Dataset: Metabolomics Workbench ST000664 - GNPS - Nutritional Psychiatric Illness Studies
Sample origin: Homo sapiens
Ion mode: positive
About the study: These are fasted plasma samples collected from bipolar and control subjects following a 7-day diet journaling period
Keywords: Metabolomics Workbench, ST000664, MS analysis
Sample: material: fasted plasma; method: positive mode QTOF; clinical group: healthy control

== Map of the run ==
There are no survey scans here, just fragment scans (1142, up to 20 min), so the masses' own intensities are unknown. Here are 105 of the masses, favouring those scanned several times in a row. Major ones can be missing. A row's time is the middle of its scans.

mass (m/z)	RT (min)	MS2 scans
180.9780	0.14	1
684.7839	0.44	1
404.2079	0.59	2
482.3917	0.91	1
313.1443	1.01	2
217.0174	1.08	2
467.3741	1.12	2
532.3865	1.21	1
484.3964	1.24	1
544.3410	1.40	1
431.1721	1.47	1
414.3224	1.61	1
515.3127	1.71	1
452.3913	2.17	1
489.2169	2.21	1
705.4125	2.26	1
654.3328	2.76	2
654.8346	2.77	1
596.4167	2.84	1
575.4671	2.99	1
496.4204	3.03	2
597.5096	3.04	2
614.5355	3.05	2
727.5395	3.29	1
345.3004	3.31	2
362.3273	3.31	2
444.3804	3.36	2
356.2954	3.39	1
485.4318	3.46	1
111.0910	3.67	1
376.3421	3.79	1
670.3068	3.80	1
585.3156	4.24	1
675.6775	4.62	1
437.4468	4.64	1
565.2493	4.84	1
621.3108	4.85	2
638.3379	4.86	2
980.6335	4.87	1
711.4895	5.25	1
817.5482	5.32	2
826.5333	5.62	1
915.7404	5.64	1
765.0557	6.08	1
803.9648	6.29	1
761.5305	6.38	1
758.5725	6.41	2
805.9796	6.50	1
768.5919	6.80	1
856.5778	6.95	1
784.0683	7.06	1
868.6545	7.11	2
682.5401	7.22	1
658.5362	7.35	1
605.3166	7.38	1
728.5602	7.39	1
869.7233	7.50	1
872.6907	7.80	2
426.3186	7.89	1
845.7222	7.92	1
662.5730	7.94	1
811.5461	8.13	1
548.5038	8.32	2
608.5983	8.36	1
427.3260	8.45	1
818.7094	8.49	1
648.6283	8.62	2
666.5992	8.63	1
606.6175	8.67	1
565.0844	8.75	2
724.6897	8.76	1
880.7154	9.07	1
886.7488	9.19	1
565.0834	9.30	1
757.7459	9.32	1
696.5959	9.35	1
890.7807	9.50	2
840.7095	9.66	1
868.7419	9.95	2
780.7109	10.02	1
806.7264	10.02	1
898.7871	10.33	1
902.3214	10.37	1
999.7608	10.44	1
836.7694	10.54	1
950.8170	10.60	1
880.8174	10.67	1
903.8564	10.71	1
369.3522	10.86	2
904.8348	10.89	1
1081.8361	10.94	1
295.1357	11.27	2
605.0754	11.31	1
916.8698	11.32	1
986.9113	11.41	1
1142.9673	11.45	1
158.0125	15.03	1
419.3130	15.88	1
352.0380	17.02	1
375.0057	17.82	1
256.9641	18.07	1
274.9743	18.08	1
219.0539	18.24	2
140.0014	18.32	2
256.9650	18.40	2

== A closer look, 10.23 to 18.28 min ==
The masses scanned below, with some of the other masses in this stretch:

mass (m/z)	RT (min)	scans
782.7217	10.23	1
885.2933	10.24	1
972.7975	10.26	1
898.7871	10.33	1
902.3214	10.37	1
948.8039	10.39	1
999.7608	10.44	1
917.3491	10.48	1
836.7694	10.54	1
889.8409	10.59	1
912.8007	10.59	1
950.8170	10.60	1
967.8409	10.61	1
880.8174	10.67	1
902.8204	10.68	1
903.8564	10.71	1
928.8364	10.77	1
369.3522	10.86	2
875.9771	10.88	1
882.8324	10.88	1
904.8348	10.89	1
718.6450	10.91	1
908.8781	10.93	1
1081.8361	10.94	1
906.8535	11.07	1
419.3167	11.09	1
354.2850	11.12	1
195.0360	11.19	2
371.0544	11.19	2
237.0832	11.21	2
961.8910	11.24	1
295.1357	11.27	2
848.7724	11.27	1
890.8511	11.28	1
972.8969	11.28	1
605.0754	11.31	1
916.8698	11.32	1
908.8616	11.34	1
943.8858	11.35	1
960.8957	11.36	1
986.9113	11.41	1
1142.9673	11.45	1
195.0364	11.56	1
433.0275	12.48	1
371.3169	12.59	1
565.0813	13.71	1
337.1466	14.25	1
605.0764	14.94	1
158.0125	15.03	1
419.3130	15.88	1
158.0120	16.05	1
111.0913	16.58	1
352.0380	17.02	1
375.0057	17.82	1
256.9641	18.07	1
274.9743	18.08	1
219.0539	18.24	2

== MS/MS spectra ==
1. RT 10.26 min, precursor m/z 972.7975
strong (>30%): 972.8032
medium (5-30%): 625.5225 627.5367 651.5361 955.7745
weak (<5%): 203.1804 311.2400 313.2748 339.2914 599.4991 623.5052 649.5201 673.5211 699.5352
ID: [M+NH4]+ of TG 60:10, C63H102O6 (rule-based lipid annotation).
Assigned peaks:
203.1804 C15H23+
311.2400 C22H31O+
313.2748 C19H37O3+
339.2914 C21H39O3+
623.5052 C41H67O4+
625.5225 C41H69O4+
627.5367 C41H71O4+
649.5201 C43H69O4+
651.5361 C43H71O4+
673.5211 C45H69O4+
699.5352 C47H71O4+
955.7745 C63H103O6+ (loss of NH3)
972.8032 C63H106NO6+ precursor

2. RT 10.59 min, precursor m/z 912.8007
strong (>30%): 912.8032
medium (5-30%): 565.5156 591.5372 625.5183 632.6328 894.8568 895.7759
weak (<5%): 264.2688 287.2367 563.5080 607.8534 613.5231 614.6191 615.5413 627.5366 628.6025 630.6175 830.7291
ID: The ion is C58H106NO6+. Estimated probability 0.99. Likely class: Glycerolipids.
Assigned peaks:
264.2688 C18H34N+
287.2367 C20H31O+
565.5156 C36H69O4+
591.5372 C38H71O4+
613.5231 C40H69O4+
615.5413 C40H71O4+
625.5183 C41H69O4+
627.5366 C41H71O4+
628.6025 C42H78NO2+
630.6175 C42H80NO2+
632.6328 C42H82NO2+
830.7291 C52H96NO6+ (loss of C6H10)
895.7759 C58H103O6+ (loss of NH3)
912.8032 C58H106NO6+ precursor

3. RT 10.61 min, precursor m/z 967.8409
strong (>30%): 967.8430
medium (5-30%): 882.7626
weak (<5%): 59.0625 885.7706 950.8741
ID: Tentative composition C61H111N2O6+. Another ion of the same compound would help confirm this. Estimated probability 0.85.
Assigned peaks:
882.7626 C56H100NO6+ (loss of C5H11N)
967.8430 C61H111N2O6+ precursor

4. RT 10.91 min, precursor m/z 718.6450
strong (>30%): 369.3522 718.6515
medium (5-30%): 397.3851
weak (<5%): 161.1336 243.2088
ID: The ion is C49H84NO2+. Estimated probability 1.00. Likely class: Steroids and steroid derivatives.
Assigned peaks:
369.3522 C27H45+
397.3851 C29H49+
718.6515 C49H84NO2+ precursor

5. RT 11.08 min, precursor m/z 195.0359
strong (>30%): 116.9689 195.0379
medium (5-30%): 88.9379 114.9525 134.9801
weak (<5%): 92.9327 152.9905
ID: Reads as inorganic or metal-containing ion. Estimated probability 0.80.

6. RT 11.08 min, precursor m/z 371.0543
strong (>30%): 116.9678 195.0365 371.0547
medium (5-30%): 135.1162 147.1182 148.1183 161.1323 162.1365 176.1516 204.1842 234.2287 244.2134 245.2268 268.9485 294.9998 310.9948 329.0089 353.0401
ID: Reads as metal adduct ion. This scan alone may not settle the call. Estimated probability 0.76.

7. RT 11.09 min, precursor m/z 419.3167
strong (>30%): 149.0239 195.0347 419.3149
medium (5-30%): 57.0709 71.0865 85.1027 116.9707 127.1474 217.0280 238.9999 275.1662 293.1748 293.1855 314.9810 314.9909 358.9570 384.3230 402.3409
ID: Ion C26H43O4+, likely [M+H]+ of C26H42O4; structure open. Estimated probability 0.81. Likely class: Benzene and substituted derivatives.
Assigned peaks:
57.0709 C4H9+
71.0865 C5H11+
85.1027 C6H13+
127.1474 C9H19+
149.0239 C8H5O3+
275.1662 C17H23O3+
293.1748 C17H25O4+
419.3149 C26H43O4+ precursor
Structure candidates for C26H42O4 [M+H]+, most likely first:
Diisononyl phthalate, CC(C)CCCCCCOC(=O)c1ccccc1C(=O)OCCCCCCC(C)C (0.23)
CC(C)CCCCCCOC(=O)c1ccccc1C(=O)OCCC(C)CC(C)(C)C (0.06)
bis(4,6-dimethylheptyl) benzene-1,2-dicarboxylate, CC(C)CC(C)CCCOC(=O)c1ccccc1C(=O)OCCCC(C)CC(C)C (0.05)
bis(4,5-dimethylheptyl) benzene-1,2-dicarboxylate, CCC(C)C(C)CCCOC(=O)c1ccccc1C(=O)OCCCC(C)C(C)CC (0.04)
Octyl decyl phthalate, CCCCCCCCCCOC(=O)c1ccccc1C(=O)OCCCCCCCC (0.04)
something else (0.58)

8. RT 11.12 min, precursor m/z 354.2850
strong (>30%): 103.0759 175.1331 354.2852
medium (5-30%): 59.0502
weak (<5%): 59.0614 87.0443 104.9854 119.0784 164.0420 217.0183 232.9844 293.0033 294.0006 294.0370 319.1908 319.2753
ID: Ion C17H40NO6+, likely [M+NH4]+ of C17H36O6; structure open. Estimated probability 0.81. Likely class: Organooxygen compounds.
Assigned peaks:
59.0502 C3H7O+
87.0443 C4H7O2+
103.0759 C5H11O2+
175.1331 C9H19O3+
354.2852 C17H40NO6+ precursor
Structure candidates for C17H36O6 [M+NH4]+, most likely first:
CCCCOCCOCCOCOCCOCCOCCCC (0.35)
something else (0.65)

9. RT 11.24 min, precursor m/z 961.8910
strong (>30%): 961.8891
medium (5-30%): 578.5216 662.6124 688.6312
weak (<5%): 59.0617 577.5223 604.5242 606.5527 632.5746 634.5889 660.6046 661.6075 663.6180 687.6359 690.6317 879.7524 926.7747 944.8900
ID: Tentative composition C60H117N2O6+. Another ion of the same compound would help confirm this. Estimated probability 0.59.
Assigned peaks:
59.0617 C2H7N2+
577.5223 C37H69O4+
606.5527 C38H72NO4+
661.6075 C38H81N2O6+
662.6124 C42H80NO4+
688.6312 C44H82NO4+
961.8891 C60H117N2O6+ precursor

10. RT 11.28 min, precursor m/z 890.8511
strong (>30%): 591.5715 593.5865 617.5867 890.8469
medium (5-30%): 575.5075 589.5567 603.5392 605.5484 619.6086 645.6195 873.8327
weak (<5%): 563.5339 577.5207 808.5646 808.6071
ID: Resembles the [M+NH4]+ spectrum of TG 56:2 (m/z 932.8641); the precursor differs by -C2H2O. Likely C57H108O5, observed as [M+NH4]+. The scaffold is a hypothesis.
Assigned peaks:
577.5207 C37H69O4+
589.5567 C39H73O3+
591.5715 C39H75O3+
593.5865 C39H77O3+
605.5484 C39H73O4+
617.5867 C41H77O3+
890.8469 C57H112NO5+ precursor

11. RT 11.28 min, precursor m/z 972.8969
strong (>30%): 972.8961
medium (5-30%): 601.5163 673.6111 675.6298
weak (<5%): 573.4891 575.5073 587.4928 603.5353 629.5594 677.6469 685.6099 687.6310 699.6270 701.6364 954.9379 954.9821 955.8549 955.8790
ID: The ion is C62H118NO6+. Estimated probability 1.00. Likely class: Glycerolipids.
Assigned peaks:
573.4891 C37H65O4+
575.5073 C37H67O4+
601.5163 C39H69O4+
603.5353 C39H71O4+
673.6111 C44H81O4+
675.6298 C44H83O4+
677.6469 C44H85O4+
685.6099 C45H81O4+
687.6310 C45H83O4+
699.6270 C46H83O4+
955.8790 C62H115O6+ (loss of NH3)
972.8961 C62H118NO6+ precursor

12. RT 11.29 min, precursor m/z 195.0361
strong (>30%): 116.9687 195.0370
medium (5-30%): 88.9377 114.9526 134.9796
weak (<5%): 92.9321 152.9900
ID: Reads as inorganic or metal-containing ion. Estimated probability 0.80.

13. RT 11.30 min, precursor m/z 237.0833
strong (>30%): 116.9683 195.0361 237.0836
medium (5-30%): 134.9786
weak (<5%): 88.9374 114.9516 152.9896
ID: Reads as inorganic or metal-containing ion. Estimated probability 0.93.

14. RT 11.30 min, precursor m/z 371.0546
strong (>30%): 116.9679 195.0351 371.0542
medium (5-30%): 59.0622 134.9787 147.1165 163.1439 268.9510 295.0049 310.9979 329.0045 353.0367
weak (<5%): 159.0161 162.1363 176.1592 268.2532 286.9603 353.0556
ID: Reads as metal adduct ion. This scan alone may not settle the call. Estimated probability 0.76.

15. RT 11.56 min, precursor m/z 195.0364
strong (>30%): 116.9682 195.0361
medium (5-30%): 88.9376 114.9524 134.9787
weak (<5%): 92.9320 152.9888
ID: Reads as inorganic or metal-containing ion. Estimated probability 0.80.

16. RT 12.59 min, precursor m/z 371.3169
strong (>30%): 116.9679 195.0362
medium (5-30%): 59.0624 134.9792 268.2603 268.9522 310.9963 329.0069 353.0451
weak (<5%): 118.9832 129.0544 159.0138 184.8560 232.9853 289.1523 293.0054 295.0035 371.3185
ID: Tentative composition C22H43O4+. The call may need more than this one scan. Some main peaks are unassigned, so the spectrum may be mixed.

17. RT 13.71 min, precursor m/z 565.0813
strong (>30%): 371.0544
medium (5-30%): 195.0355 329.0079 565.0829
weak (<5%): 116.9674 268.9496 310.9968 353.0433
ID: Ranked ion formulas (unconfirmed): C27H22N2O8PS+, score 0.09.

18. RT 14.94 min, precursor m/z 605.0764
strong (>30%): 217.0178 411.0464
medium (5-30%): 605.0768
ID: Ranked ion formulas (unconfirmed): C18H27N2O17P2+, score 0.24.

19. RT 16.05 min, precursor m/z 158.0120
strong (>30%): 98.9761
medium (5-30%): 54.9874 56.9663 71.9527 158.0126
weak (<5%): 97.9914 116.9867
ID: Reads as inorganic or metal-containing ion. Estimated probability 0.80.

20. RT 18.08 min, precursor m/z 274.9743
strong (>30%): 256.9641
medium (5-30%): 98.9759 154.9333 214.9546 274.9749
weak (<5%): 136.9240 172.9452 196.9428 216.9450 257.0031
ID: Reads as inorganic or metal-containing ion. Estimated probability 0.80.

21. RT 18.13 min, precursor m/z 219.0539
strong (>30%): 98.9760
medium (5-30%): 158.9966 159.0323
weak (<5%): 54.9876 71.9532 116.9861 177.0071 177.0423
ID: Reads as metal adduct ion. Estimated probability 0.60.

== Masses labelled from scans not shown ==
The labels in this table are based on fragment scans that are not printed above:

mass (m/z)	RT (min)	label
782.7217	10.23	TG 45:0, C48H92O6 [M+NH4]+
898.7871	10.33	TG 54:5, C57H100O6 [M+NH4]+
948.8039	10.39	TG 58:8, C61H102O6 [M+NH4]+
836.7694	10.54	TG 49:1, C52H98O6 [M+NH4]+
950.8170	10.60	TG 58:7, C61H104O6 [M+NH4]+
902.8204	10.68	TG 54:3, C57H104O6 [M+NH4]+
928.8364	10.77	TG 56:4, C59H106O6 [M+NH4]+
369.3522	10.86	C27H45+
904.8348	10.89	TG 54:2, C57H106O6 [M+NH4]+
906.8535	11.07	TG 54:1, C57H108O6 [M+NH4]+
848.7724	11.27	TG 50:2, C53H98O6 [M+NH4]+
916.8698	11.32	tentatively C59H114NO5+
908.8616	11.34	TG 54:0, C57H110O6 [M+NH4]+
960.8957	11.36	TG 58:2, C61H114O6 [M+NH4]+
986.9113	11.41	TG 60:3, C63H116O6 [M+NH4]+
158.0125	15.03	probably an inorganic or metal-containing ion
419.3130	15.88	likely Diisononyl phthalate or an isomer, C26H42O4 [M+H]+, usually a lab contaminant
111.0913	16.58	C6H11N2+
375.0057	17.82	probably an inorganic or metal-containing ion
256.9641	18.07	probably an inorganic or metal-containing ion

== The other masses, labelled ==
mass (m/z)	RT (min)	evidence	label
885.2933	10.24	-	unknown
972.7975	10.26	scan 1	TG 60:10, C63H102O6 [M+NH4]+
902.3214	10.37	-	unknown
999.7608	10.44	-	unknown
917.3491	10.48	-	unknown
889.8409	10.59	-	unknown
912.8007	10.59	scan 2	C58H106NO6+
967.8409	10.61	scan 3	tentatively C61H111N2O6+
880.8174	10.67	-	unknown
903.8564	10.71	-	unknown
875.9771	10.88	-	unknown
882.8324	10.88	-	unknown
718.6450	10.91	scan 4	C49H84NO2+
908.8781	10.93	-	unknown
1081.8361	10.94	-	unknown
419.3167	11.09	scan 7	probably C26H42O4 [M+H]+
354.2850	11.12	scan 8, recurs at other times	probably C17H36O6 [M+NH4]+ (perhaps background, or a peak's tail)
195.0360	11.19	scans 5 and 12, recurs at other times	probably an inorganic or metal-containing ion (perhaps background, or a peak's tail)
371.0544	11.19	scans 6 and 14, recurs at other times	probably a metal adduct ion (perhaps background, or a peak's tail)
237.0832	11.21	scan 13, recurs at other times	probably an inorganic or metal-containing ion (perhaps background, or a peak's tail)
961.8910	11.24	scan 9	tentatively C60H117N2O6+
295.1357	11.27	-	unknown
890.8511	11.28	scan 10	probably C57H108O5 [M+NH4]+
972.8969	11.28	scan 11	C62H118NO6+
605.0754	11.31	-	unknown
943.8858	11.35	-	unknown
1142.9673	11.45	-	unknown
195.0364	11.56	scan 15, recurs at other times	probably an inorganic or metal-containing ion (perhaps background, or a peak's tail)
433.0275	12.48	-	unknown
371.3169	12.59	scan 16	tentatively C22H43O4+ (the spectrum may be mixed)
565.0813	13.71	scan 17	unknown
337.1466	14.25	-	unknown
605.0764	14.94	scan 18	unknown
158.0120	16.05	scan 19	probably an inorganic or metal-containing ion
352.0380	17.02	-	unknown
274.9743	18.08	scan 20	probably an inorganic or metal-containing ion
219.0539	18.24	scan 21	probably a metal adduct ion